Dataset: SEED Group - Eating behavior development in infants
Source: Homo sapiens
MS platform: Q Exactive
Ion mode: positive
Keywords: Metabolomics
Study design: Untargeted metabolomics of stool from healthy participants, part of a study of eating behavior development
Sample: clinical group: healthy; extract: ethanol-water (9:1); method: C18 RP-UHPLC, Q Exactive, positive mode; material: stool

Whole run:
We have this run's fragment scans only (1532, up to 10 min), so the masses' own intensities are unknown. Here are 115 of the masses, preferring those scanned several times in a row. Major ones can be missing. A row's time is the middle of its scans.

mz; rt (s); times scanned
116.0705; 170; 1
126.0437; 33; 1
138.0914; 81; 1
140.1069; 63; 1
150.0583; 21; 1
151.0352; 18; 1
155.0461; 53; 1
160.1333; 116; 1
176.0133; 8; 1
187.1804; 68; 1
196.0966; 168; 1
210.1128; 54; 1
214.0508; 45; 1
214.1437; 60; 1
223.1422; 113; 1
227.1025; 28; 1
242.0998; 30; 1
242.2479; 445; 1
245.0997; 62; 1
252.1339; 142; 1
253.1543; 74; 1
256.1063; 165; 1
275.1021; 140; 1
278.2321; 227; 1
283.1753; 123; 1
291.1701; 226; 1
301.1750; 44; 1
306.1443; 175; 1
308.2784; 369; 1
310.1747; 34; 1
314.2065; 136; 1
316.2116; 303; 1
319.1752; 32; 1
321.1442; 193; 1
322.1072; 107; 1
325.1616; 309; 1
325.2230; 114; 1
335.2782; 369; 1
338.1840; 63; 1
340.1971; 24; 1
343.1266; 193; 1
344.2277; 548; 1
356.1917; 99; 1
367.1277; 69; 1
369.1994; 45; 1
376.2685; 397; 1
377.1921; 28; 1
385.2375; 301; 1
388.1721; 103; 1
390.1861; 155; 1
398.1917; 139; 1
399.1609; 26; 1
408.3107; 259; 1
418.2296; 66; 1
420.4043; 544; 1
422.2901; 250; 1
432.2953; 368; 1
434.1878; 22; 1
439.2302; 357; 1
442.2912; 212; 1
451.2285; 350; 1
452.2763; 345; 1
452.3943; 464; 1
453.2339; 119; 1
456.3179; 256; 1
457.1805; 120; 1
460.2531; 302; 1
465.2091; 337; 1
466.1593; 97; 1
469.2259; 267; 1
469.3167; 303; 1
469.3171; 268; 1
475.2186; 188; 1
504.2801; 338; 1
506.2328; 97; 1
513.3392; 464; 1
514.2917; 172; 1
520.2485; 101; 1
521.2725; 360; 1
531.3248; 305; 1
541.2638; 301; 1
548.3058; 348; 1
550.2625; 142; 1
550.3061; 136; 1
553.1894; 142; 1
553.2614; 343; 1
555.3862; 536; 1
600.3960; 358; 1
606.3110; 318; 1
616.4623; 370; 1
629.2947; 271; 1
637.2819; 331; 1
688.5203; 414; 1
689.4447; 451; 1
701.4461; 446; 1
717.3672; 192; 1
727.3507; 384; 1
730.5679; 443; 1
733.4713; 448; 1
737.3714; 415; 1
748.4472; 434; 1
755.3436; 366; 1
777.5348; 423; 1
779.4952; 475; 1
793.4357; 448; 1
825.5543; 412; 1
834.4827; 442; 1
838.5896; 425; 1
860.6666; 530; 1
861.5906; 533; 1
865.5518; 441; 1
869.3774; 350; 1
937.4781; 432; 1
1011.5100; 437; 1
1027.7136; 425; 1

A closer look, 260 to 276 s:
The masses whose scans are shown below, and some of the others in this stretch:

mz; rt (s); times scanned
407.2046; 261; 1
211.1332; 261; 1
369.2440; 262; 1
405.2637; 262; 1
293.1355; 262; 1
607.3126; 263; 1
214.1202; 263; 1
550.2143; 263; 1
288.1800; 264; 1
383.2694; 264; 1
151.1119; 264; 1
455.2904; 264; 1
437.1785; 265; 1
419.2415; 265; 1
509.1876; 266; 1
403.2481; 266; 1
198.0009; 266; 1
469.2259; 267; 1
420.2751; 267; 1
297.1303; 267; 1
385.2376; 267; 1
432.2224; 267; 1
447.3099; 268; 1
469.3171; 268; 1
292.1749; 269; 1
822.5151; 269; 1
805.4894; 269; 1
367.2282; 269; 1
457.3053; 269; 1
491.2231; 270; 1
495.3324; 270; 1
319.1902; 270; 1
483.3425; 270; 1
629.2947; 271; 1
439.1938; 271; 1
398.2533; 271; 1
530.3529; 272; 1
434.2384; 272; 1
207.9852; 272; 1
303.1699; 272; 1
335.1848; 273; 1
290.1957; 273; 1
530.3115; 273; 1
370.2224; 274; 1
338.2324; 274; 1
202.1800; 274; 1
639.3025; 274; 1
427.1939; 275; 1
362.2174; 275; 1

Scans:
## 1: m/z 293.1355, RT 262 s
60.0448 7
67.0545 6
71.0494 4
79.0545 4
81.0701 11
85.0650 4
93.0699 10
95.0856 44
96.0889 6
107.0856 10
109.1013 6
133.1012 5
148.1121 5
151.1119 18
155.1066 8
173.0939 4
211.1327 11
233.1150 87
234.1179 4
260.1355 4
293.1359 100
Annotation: Tentative composition C14H22NaO5+. (p = 0.69).
Peaks:
- m/z 293.1359 precursor
- m/z 233.1150 C12H18NaO3+
- m/z 211.1327 C12H19O3+
- m/z 173.0939 C10H14NaO+
- m/z 155.1066 C9H15O2+
- m/z 151.1119 C10H15O+
- m/z 109.1013 C8H13+
- m/z 107.0856 C8H11+
- m/z 95.0856 C7H11+
- m/z 93.0699 C7H9+
- m/z 85.0650 C5H9O+
- m/z 81.0701 C6H9+
- m/z 79.0545 C6H7+
- m/z 71.0494 C4H7O+
- m/z 67.0545 C5H7+

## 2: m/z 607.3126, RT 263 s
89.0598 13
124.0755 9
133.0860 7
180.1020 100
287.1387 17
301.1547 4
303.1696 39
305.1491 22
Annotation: Tentative composition C33H43N4O7+. (p = 0.82).
Peaks:
- m/z 305.1491 C16H21N2O4+
- m/z 303.1696 C17H23N2O3+
- m/z 301.1547 C17H21N2O3+
- m/z 287.1387 C16H19N2O3+
- m/z 180.1020 C10H14NO2+
- m/z 124.0755 C7H10NO+

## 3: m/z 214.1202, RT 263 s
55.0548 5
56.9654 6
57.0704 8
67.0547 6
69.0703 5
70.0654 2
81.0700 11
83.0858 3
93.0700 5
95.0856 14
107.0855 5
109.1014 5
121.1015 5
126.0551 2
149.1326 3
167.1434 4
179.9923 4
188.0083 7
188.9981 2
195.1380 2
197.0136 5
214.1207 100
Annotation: Tentatively DEET, CCN(CC)C(=O)c1cccc(C)c1 (C12H17NO, [M+Na]+). Another ion of the same compound would help confirm this. (p = 0.53).
Peaks:
- m/z 214.1207 precursor
- m/z 149.1326 C11H17+
- m/z 121.1015 C9H13+
- m/z 109.1014 C8H13+
- m/z 107.0855 C8H11+
- m/z 95.0856 C7H11+
- m/z 93.0700 C7H9+
- m/z 83.0858 C6H11+
- m/z 81.0700 C6H9+
- m/z 70.0654 C4H8N+
- m/z 69.0703 C5H9+
- m/z 67.0547 C5H7+
- m/z 57.0704 C4H9+
- m/z 55.0548 C4H7+

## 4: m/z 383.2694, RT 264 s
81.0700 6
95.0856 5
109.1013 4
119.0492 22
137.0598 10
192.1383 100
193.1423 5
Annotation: Appears at about the same time as scan 3, and together they fit one molecule, C12H17NO, as [M+Na]+ there and [2M+H]+ here. Without that clue: The ion at 192.1383 would be the monomer if this is a proton-bound dimer. Candidate ion formulas, none certain: C24H35N2O2+ 0.72. If C24H35N2O2+: peaks explained: 192.1383 C12H18NO+, 137.0598 C8H9O2+, 119.0492 C8H7O+, 109.1013 C8H13+, 95.0856 C7H11+, 81.0700 C6H9+. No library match.

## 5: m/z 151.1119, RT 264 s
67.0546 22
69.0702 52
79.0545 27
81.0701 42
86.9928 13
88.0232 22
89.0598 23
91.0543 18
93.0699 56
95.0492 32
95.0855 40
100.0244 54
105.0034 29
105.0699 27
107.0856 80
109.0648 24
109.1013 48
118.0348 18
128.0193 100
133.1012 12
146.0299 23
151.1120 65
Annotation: The ion is C10H15O+. (p = 1.00).
Peaks:
- m/z 151.1120 precursor
- m/z 109.1013 C8H13+
- m/z 109.0648 C7H9O+
- m/z 107.0856 C8H11+
- m/z 105.0699 C8H9+
- m/z 95.0855 C7H11+
- m/z 95.0492 C6H7O+
- m/z 93.0699 C7H9+
- m/z 91.0543 C7H7+
- m/z 81.0701 C6H9+
- m/z 79.0545 C6H7+
- m/z 69.0702 C5H9+
- m/z 67.0546 C5H7+

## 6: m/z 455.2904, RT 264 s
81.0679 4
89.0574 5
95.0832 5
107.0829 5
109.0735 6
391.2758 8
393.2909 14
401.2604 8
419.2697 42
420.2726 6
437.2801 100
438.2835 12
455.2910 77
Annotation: Likely formula C27H38N2O4 ([M+H]+, ion C27H39N2O4+). (p = 0.79).
Peaks:
- m/z 455.2910 precursor
- m/z 437.2801 C27H37N2O3+
- m/z 419.2697 C27H35N2O2+
- m/z 401.2604 C27H33N2O+
- m/z 393.2909 C26H37N2O+
- m/z 391.2758 C26H35N2O+

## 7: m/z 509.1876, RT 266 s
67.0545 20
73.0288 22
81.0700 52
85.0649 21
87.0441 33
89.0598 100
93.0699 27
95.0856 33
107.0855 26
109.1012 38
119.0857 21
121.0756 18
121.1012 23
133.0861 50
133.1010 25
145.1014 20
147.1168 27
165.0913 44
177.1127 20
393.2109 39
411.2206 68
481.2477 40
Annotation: Small ions: 165.0913 C10H13O2+, 147.1168 C11H15+, 145.1014 C11H13+, 121.1012 C9H13+, 121.0756 C7H9N2+, 119.0857 C9H11+, 109.1012 C8H13+, 107.0855 C8H11+, 95.0856 C7H11+, 93.0699 C7H9+, 89.0598 C4H9O2+, 87.0441 C4H7O2+, 85.0649 C5H9O+, 81.0700 C6H9+, 73.0288 C3H5O2+, 67.0545 C5H7+. Often a marker: 89.0598 (polyethylene glycol unit); isomers are possible. No confident formula. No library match.

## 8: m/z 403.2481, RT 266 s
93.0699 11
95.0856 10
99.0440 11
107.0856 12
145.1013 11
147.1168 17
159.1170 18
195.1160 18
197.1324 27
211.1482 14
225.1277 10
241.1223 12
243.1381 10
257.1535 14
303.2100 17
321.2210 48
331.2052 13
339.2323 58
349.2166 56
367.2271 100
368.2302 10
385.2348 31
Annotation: [M+H]+, C24H34O5, CC(CCC(=O)O)C1CCC2C3C(=O)CC4CC(=O)CCC4(C)C3CC(=O)C12C, Dehydrocholic acid [level 2].
Peaks:
- m/z 367.2271 C24H31O3+
- m/z 349.2166 C24H29O2+
- m/z 339.2323 C23H31O2+
- m/z 331.2052 C24H27O+
- m/z 321.2210 C23H29O+
- m/z 303.2100 C23H27+
- m/z 257.1535 C17H21O2+
- m/z 243.1381 C16H19O2+
- m/z 241.1223 C16H17O2+
- m/z 225.1277 C16H17O+
- m/z 211.1482 C16H19+
- m/z 197.1324 C15H17+
- m/z 195.1160 C15H15+
- m/z 159.1170 C12H15+
- m/z 147.1168 C11H15+
- m/z 145.1013 C11H13+
- m/z 107.0856 C8H11+
- m/z 99.0440 C5H7O2+
- m/z 95.0856 C7H11+
- m/z 93.0699 C7H9+

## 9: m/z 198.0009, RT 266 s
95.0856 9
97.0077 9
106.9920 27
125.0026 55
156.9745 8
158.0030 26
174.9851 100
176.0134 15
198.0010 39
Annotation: Probably not a sample metabolite as such: calcium adduct ion, CaC5H8N3OS+. (p = 0.56)

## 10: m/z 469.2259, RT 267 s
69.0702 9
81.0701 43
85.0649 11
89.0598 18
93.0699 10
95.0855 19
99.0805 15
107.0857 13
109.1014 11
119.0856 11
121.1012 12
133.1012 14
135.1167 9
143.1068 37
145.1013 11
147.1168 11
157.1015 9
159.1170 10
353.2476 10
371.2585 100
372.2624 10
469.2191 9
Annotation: Tentative composition C24H37O7S+. (p = 0.54).
Peaks:
- m/z 371.2585 C24H35O3+
- m/z 159.1170 C12H15+
- m/z 157.1015 C12H13+
- m/z 147.1168 C11H15+
- m/z 145.1013 C11H13+
- m/z 143.1068 C8H15O2+
- m/z 135.1167 C10H15+
- m/z 121.1012 C9H13+
- m/z 119.0856 C9H11+
- m/z 109.1014 C8H13+
- m/z 107.0857 C8H11+
- m/z 99.0805 C6H11O+
- m/z 95.0855 C7H11+
- m/z 93.0699 C7H9+
- m/z 85.0649 C5H9O+
- m/z 81.0701 C6H9+
- m/z 69.0702 C5H9+
Candidates for C24H36O7S [M+H]+, with the chance of each:
- CC(CCC(=O)O)C1CCC2C3C(=O)C=C4CC(OS(=O)(=O)O)CCC4(C)C3CCC12C (in silico) (0.10)
- none of these (0.90)

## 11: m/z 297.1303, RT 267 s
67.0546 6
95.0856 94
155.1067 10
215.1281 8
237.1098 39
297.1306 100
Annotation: Likely formula C13H22O6 ([M+Na]+, ion C13H22NaO6+). (p = 0.87).
Peaks:
- m/z 297.1306 precursor
- m/z 237.1098 C11H18NaO4+
- m/z 215.1281 C11H19O4+
- m/z 155.1067 C9H15O2+
- m/z 95.0856 C7H11+
- m/z 67.0546 C5H7+
Candidates for C13H22O6 [M+Na]+, with the chance of each:
- (3,5-diacetyloxy-2,4-dimethylpentyl) acetate, CC(=O)OCC(C)C(OC(C)=O)C(C)COC(C)=O (0.05)
- 2,2-bis(acetyloxymethyl)pentyl acetate, CCCC(COC(C)=O)(COC(C)=O)COC(C)=O (0.05)
- 4,7-diacetyloxyheptyl acetate, CC(=O)OCCCC(CCCOC(C)=O)OC(C)=O (0.04)
- none of these (0.86)

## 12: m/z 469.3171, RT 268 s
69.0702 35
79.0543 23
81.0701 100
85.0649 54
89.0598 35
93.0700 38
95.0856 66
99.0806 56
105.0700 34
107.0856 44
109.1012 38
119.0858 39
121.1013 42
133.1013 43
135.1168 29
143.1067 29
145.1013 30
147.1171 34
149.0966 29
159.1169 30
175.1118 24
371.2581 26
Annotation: Level 4: C26H44O7 | [M+H]+.
Peaks:
- m/z 371.2581 C24H35O3+
- m/z 175.1118 C12H15O+
- m/z 159.1169 C12H15+
- m/z 149.0966 C10H13O+
- m/z 147.1171 C11H15+
- m/z 145.1013 C11H13+
- m/z 143.1067 C8H15O2+
- m/z 135.1168 C10H15+
- m/z 121.1013 C9H13+
- m/z 119.0858 C9H11+
- m/z 109.1012 C8H13+
- m/z 107.0856 C8H11+
- m/z 105.0700 C8H9+
- m/z 99.0806 C6H11O+
- m/z 95.0856 C7H11+
- m/z 93.0700 C7H9+
- m/z 85.0649 C5H9O+
- m/z 81.0701 C6H9+
- m/z 79.0543 C6H7+
- m/z 69.0702 C5H9+

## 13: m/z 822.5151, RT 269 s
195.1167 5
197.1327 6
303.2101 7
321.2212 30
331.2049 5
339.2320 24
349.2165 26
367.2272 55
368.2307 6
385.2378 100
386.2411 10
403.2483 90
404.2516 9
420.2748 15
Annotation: Elutes with scan 8, and together they fit one molecule, C24H34O5, as [M+H]+ there and [2M+NH4]+ here. [2M+NH4]+ of C24H34O5; a weak lead is Dehydrocholic acid, CC(CCC(=O)O)C1CCC2C3C(=O)CC4CC(=O)CCC4(C)C3CC(=O)C12C or something close to it. Another ion of the same compound would help confirm this. (p = 0.54).
Peaks:
- m/z 420.2748 C24H38NO5+
- m/z 403.2483 C24H35O5+
- m/z 385.2378 C24H33O4+
- m/z 367.2272 C24H31O3+
- m/z 349.2165 C24H29O2+
- m/z 339.2320 C23H31O2+
- m/z 331.2049 C24H27O+
- m/z 321.2212 C23H29O+
- m/z 303.2101 C23H27+
- m/z 197.1327 C15H17+
- m/z 195.1167 C15H15+

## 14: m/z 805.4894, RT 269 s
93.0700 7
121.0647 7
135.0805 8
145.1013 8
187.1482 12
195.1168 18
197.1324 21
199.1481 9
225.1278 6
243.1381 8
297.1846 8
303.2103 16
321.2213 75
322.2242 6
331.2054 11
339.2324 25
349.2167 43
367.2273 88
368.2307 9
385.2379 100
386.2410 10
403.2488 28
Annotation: Appears at about the same time as scan 8, and the two masses fit one molecule, C24H34O5, as [M+H]+ there and [2M+H]+ here. The ion is then C48H69O10+.
Peaks:
- m/z 403.2488 C24H35O5+
- m/z 385.2379 C24H33O4+
- m/z 367.2273 C24H31O3+
- m/z 349.2167 C24H29O2+
- m/z 339.2324 C23H31O2+
- m/z 331.2054 C24H27O+
- m/z 321.2213 C23H29O+
- m/z 303.2103 C23H27+
- m/z 297.1846 C20H25O2+
- m/z 243.1381 C16H19O2+
- m/z 225.1278 C16H17O+
- m/z 199.1481 C15H19+
- m/z 197.1324 C15H17+
- m/z 195.1168 C15H15+
- m/z 187.1482 C14H19+
- m/z 145.1013 C11H13+
- m/z 135.0805 C9H11O+
- m/z 121.0647 C8H9O+
- m/z 93.0700 C7H9+

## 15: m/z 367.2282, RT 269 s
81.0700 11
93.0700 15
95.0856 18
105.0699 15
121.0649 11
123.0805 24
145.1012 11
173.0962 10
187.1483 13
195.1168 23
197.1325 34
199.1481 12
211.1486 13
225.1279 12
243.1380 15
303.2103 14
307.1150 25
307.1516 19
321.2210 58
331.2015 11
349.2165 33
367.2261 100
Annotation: Comes out with scan 8, and the two masses fit one molecule, C24H34O5, as [M+H]+ there and [M+H-2H2O]+ here. [M+H-2H2O]+ of C24H34O5; a weak lead is Dehydrocholic acid, CC(CCC(=O)O)C1CCC2C3C(=O)CC4CC(=O)CCC4(C)C3CC(=O)C12C or something close to it. (p = 0.56). Class: Steroids and steroid derivatives.
Peaks:
- m/z 367.2261 precursor
- m/z 349.2165 C24H29O2+
- m/z 321.2210 C23H29O+
- m/z 303.2103 C23H27+
- m/z 243.1380 C16H19O2+
- m/z 225.1279 C16H17O+
- m/z 211.1486 C16H19+
- m/z 199.1481 C15H19+
- m/z 197.1325 C15H17+
- m/z 195.1168 C15H15+
- m/z 187.1483 C14H19+
- m/z 173.0962 C12H13O+
- m/z 145.1012 C11H13+
- m/z 123.0805 C8H11O+
- m/z 121.0649 C8H9O+
- m/z 105.0699 C8H9+
- m/z 95.0856 C7H11+
- m/z 93.0700 C7H9+
- m/z 81.0700 C6H9+
Candidates, with the chance of each:
- Dehydrocholic acid, CC(CCC(=O)O)C1CCC2C3C(=O)CC4CC(=O)CCC4(C)C3CC(=O)C12C as [M+H-2H2O]+ (0.26)
- CC(CCC(=O)O)C1CCC2C3CC(=O)C4CC(=O)CCC4(C)C3CC(=O)C12C as [M+H-2H2O]+ (0.07)
- CC12CCC3C(=C1CCC2c1ccc(=O)oc1)CCC1CC(=O)CCC13C as [M+H]+ (0.04)
- none of these (0.63)

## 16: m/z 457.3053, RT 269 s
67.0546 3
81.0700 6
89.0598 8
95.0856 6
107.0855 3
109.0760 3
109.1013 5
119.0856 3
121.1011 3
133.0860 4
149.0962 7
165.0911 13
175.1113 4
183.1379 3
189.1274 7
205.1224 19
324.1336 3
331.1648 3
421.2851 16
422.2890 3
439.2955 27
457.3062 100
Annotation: The ion is C27H41N2O4+. (p = 0.99).
Peaks:
- m/z 457.3062 precursor
- m/z 439.2955 C27H39N2O3+
- m/z 421.2851 C27H37N2O2+
- m/z 331.1648 C18H23N2O4+
- m/z 205.1224 C13H17O2+
- m/z 189.1274 C13H17O+
- m/z 183.1379 C11H19O2+
- m/z 175.1113 C12H15O+
- m/z 165.0911 C10H13O2+
- m/z 149.0962 C10H13O+
- m/z 121.1011 C9H13+
- m/z 119.0856 C9H11+
- m/z 109.1013 C8H13+
- m/z 109.0760 C6H9N2+
- m/z 107.0855 C8H11+
- m/z 95.0856 C7H11+
- m/z 81.0700 C6H9+
- m/z 67.0546 C5H7+

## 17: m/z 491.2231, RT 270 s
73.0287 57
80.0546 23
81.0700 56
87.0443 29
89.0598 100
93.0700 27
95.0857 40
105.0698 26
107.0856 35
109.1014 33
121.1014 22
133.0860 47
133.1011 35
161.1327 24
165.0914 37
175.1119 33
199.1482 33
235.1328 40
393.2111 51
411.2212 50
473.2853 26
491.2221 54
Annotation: Candidate ion formulas, none certain: C21H35N2O11+ 0.64. If C21H35N2O11+: fragments: 393.2111 C18H33O9+, 235.1328 C14H19O3+, 199.1482 C15H19+, 175.1119 C12H15O+, 165.0914 C10H13O2+, 161.1327 C12H17+, 121.1014 C9H13+, 109.1014 C8H13+, 107.0856 C8H11+, 105.0698 C8H9+, 95.0857 C7H11+, 93.0700 C7H9+, 89.0598 C4H9O2+, 87.0443 C4H7O2+, 81.0700 C6H9+, 73.0287 C3H5O2+. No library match.

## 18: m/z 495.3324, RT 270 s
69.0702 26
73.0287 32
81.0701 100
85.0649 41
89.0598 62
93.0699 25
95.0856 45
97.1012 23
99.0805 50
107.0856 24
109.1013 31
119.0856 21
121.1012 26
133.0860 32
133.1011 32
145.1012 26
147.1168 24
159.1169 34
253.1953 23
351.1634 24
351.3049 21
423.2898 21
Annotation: Small ions: 159.1169 C12H15+, 147.1168 C11H15+, 145.1012 C11H13+, 121.1012 C9H13+, 119.0856 C9H11+, 109.1013 C8H13+, 107.0856 C8H11+, 99.0805 C6H11O+, 97.1012 C7H13+, 95.0856 C7H11+, 93.0699 C7H9+, 89.0598 C4H9O2+, 85.0649 C5H9O+, 81.0701 C6H9+, 73.0287 C3H5O2+, 69.0702 C5H9+. Often a marker: 89.0598 (polyethylene glycol unit); isomers are possible. No confident formula. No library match.

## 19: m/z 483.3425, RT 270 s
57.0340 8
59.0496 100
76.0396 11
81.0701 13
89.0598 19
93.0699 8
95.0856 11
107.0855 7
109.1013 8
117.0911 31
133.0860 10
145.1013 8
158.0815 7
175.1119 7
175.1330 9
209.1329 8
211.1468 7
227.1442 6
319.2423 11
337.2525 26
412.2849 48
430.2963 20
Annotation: [M+NH4]+ of C26H43NO6; probably glycocholic acid, CC(CCC(=O)NCC(=O)O)C1CCC2C3C(O)CC4CC(O)CCC4(C)C3CC(O)C12C or a near isomer. (p = 0.75).
Peaks:
- m/z 430.2963 C26H40NO4+
- m/z 412.2849 C26H38NO3+
- m/z 337.2525 C24H33O+
- m/z 319.2423 C24H31+
- m/z 209.1329 C16H17+
- m/z 175.1330 C9H19O3+
- m/z 175.1119 C12H15O+
- m/z 158.0815 C7H12NO3+
- m/z 145.1013 C11H13+
- m/z 117.0911 C6H13O2+
- m/z 109.1013 C8H13+
- m/z 107.0855 C8H11+
- m/z 95.0856 C7H11+
- m/z 93.0699 C7H9+
- m/z 81.0701 C6H9+
- m/z 76.0396 C2H6NO2+
- m/z 59.0496 C3H7O+
- m/z 57.0340 C3H5O+
Candidates for C26H43NO6 [M+NH4]+, with the chance of each:
- glycocholic acid, CC(CCC(=O)NCC(=O)O)C1CCC2C3C(O)CC4CC(O)CCC4(C)C3CC(O)C12C (0.09)
- CC(CCC(=O)NCC(=O)O)C1CCC2C3(O)CCC4CC(O)CCC4(C)C3CC(O)C12C (0.05)
- none of these (0.86)

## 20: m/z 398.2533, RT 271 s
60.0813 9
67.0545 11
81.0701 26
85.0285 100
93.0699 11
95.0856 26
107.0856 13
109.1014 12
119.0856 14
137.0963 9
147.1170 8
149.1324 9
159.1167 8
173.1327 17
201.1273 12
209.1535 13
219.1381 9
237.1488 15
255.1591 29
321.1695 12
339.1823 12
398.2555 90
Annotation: CAR 14:3;O2, C21H35NO6, [M+H]+; acylcarnitine by its class-specific fragments.
Peaks:
- m/z 398.2555 precursor
- m/z 321.1695 C18H25O5+
- m/z 255.1591 C14H23O4+
- m/z 237.1488 C14H21O3+
- m/z 219.1381 C14H19O2+
- m/z 209.1535 C13H21O2+
- m/z 201.1273 C14H17O+
- m/z 173.1327 C13H17+
- m/z 159.1167 C12H15+
- m/z 149.1324 C11H17+
- m/z 147.1170 C11H15+
- m/z 137.0963 C9H13O+
- m/z 119.0856 C9H11+
- m/z 109.1014 C8H13+
- m/z 107.0856 C8H11+
- m/z 95.0856 C7H11+
- m/z 93.0699 C7H9+
- m/z 85.0285 C4H5O2+
- m/z 81.0701 C6H9+
- m/z 67.0545 C5H7+
- m/z 60.0813 C3H10N+

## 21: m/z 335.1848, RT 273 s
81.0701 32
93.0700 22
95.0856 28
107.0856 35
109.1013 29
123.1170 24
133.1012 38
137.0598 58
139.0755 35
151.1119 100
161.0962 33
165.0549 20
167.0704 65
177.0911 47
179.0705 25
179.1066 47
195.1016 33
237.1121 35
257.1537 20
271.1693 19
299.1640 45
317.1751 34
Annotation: The ion is C19H27O5+. (p = 1.00).
Peaks:
- m/z 317.1751 C19H25O4+
- m/z 299.1640 C19H23O3+
- m/z 271.1693 C18H23O2+
- m/z 257.1537 C17H21O2+
- m/z 237.1121 C13H17O4+
- m/z 195.1016 C11H15O3+
- m/z 179.1066 C11H15O2+
- m/z 179.0705 C10H11O3+
- m/z 177.0911 C11H13O2+
- m/z 167.0704 C9H11O3+
- m/z 165.0549 C9H9O3+
- m/z 161.0962 C11H13O+
- m/z 151.1119 C10H15O+
- m/z 139.0755 C8H11O2+
- m/z 137.0598 C8H9O2+
- m/z 123.1170 C9H15+
- m/z 109.1013 C8H13+
- m/z 107.0856 C8H11+
- m/z 95.0856 C7H11+
- m/z 93.0700 C7H9+
- m/z 81.0701 C6H9+

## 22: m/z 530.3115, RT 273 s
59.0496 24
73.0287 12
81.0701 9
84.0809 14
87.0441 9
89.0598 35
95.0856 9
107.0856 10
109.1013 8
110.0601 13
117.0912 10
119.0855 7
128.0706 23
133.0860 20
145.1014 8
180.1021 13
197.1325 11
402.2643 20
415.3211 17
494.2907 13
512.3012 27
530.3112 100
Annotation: Tentative composition C30H44NO7+. Another ion of the same compound would help confirm this. (p = 0.64).
Peaks:
- m/z 530.3112 precursor
- m/z 512.3012 C30H42NO6+
- m/z 494.2907 C30H40NO5+
- m/z 415.3211 C27H43O3+
- m/z 402.2643 C24H36NO4+
- m/z 197.1325 C15H17+
- m/z 180.1021 C10H14NO2+
- m/z 145.1014 C11H13+
- m/z 128.0706 C6H10NO2+
- m/z 119.0855 C9H11+
- m/z 117.0912 C6H13O2+
- m/z 110.0601 C6H8NO+
- m/z 109.1013 C8H13+
- m/z 107.0856 C8H11+
- m/z 95.0856 C7H11+
- m/z 87.0441 C4H7O2+
- m/z 84.0809 C5H10N+
- m/z 81.0701 C6H9+
- m/z 73.0287 C3H5O2+
- m/z 59.0496 C3H7O+

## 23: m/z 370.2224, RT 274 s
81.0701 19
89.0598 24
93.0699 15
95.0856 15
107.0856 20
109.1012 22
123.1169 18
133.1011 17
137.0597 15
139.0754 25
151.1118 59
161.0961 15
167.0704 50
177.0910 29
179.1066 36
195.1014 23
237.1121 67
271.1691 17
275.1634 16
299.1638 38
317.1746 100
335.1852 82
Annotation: Likely formula C19H28O6 ([M+NH4]+, ion C19H32NO6+). (p = 0.98).
Peaks:
- m/z 335.1852 C19H27O5+
- m/z 317.1746 C19H25O4+
- m/z 299.1638 C19H23O3+
- m/z 275.1634 C17H23O3+
- m/z 271.1691 C18H23O2+
- m/z 237.1121 C13H17O4+
- m/z 195.1014 C11H15O3+
- m/z 179.1066 C11H15O2+
- m/z 177.0910 C11H13O2+
- m/z 167.0704 C9H11O3+
- m/z 161.0961 C11H13O+
- m/z 151.1118 C10H15O+
- m/z 139.0754 C8H11O2+
- m/z 137.0597 C8H9O2+
- m/z 123.1169 C9H15+
- m/z 109.1012 C8H13+
- m/z 107.0856 C8H11+
- m/z 95.0856 C7H11+
- m/z 93.0699 C7H9+
- m/z 89.0598 C4H9O2+
- m/z 81.0701 C6H9+

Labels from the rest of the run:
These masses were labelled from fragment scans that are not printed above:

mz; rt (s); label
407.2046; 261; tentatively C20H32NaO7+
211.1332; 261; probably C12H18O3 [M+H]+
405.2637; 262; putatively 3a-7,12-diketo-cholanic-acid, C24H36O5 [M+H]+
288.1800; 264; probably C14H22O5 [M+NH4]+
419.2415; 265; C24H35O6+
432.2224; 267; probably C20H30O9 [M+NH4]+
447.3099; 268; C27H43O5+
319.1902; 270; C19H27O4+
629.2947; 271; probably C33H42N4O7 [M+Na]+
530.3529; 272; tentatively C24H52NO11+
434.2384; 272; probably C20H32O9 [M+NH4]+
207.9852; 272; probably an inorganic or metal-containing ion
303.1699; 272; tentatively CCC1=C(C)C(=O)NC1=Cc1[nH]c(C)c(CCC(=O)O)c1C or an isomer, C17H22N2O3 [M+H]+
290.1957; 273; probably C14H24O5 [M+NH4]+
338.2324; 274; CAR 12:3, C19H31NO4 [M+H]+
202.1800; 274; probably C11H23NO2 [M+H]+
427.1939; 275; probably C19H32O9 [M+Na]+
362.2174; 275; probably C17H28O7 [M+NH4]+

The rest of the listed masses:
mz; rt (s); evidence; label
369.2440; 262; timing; probably [M+H-2H2O]+ of the molecule that gives 405.2637 (putatively 3a-7,12-diketo-cholanic-acid)
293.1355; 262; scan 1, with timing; probably [M+Na]+ of the molecule that gives 288.1800 (C14H22O5)
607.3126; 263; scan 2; tentatively C33H43N4O7+
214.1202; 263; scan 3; tentatively DEET, C12H17NO [M+Na]+
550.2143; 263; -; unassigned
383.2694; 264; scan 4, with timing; probably [2M+H]+ of the molecule that gives 214.1202 (tentatively DEET)
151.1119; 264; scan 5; C10H15O+
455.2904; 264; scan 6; probably C27H38N2O4 [M+H]+
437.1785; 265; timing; probably [M+Na]+ of the molecule that gives 432.2224 (C20H30O9)
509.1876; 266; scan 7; unassigned
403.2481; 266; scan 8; putatively Dehydrocholic acid, C24H34O5 [M+H]+
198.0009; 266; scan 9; probably a calcium adduct ion
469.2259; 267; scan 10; tentatively C24H37O7S+
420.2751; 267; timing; probably [M+NH4]+ of the molecule that gives 403.2481 (putatively Dehydrocholic acid)
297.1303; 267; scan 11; probably C13H22O6 [M+Na]+
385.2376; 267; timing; probably [M+H-H2O]+ of the molecule that gives 403.2481 (putatively Dehydrocholic acid)
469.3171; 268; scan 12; probably C26H44O7 [M+H]+
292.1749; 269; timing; probably [M+NH4]+ of the molecule that gives 297.1303 (C13H22O6)
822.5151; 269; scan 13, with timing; probably [2M+NH4]+ of the molecule that gives 403.2481 (putatively Dehydrocholic acid)
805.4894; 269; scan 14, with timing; probably [2M+H]+ of the molecule that gives 403.2481 (putatively Dehydrocholic acid)
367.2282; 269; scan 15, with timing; probably [M+H-2H2O]+ of the molecule that gives 403.2481 (putatively Dehydrocholic acid)
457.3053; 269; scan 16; C27H41N2O4+
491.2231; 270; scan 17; unassigned
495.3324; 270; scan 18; unassigned
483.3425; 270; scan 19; likely glycocholic acid or an isomer, C26H43NO6 [M+NH4]+
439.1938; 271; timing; probably [M+Na]+ of the molecule that gives 434.2384 (C20H32O9)
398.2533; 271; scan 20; CAR 14:3;O2, C21H35NO6 [M+H]+
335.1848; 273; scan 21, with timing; probably [M+H-H2O]+ of the molecule that gives 370.2224 (C19H28O6)
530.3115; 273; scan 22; tentatively C30H44NO7+
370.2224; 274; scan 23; probably C19H28O6 [M+NH4]+
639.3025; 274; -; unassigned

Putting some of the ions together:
- At 262 s, 2 masses probably come from one molecule, putatively 3a-7,12-diketo-cholanic-acid (C24H36O5): 405.2637 [M+H]+ and 369.2440 [M+H-2H2O]+.
- At 263 s, 2 masses probably come from one molecule, tentatively DEET (C12H17NO): 214.1202 [M+Na]+ and 383.2694 [2M+H]+.
- At 264 s, 2 masses probably come from one molecule, C14H22O5: 288.1800 [M+NH4]+ and 293.1355 [M+Na]+.
- At 266 s, 6 masses probably come from one molecule, putatively Dehydrocholic acid (C24H34O5): 403.2481 [M+H]+, 420.2751 [M+NH4]+, 385.2376 [M+H-H2O]+, 367.2282 [M+H-2H2O]+, 805.4894 [2M+H]+ and 822.5151 [2M+NH4]+.
- At 267 s, 2 masses probably come from one molecule, C13H22O6: 297.1303 [M+Na]+ and 292.1749 [M+NH4]+.
- At 267 s, 2 masses probably come from one molecule, C20H30O9: 432.2224 [M+NH4]+ and 437.1785 [M+Na]+.
- At 272 s, 2 masses probably come from one molecule, C20H32O9: 434.2384 [M+NH4]+ and 439.1938 [M+Na]+.
- At 274 s, 2 masses probably come from one molecule, C19H28O6: 370.2224 [M+NH4]+ and 335.1848 [M+H-H2O]+.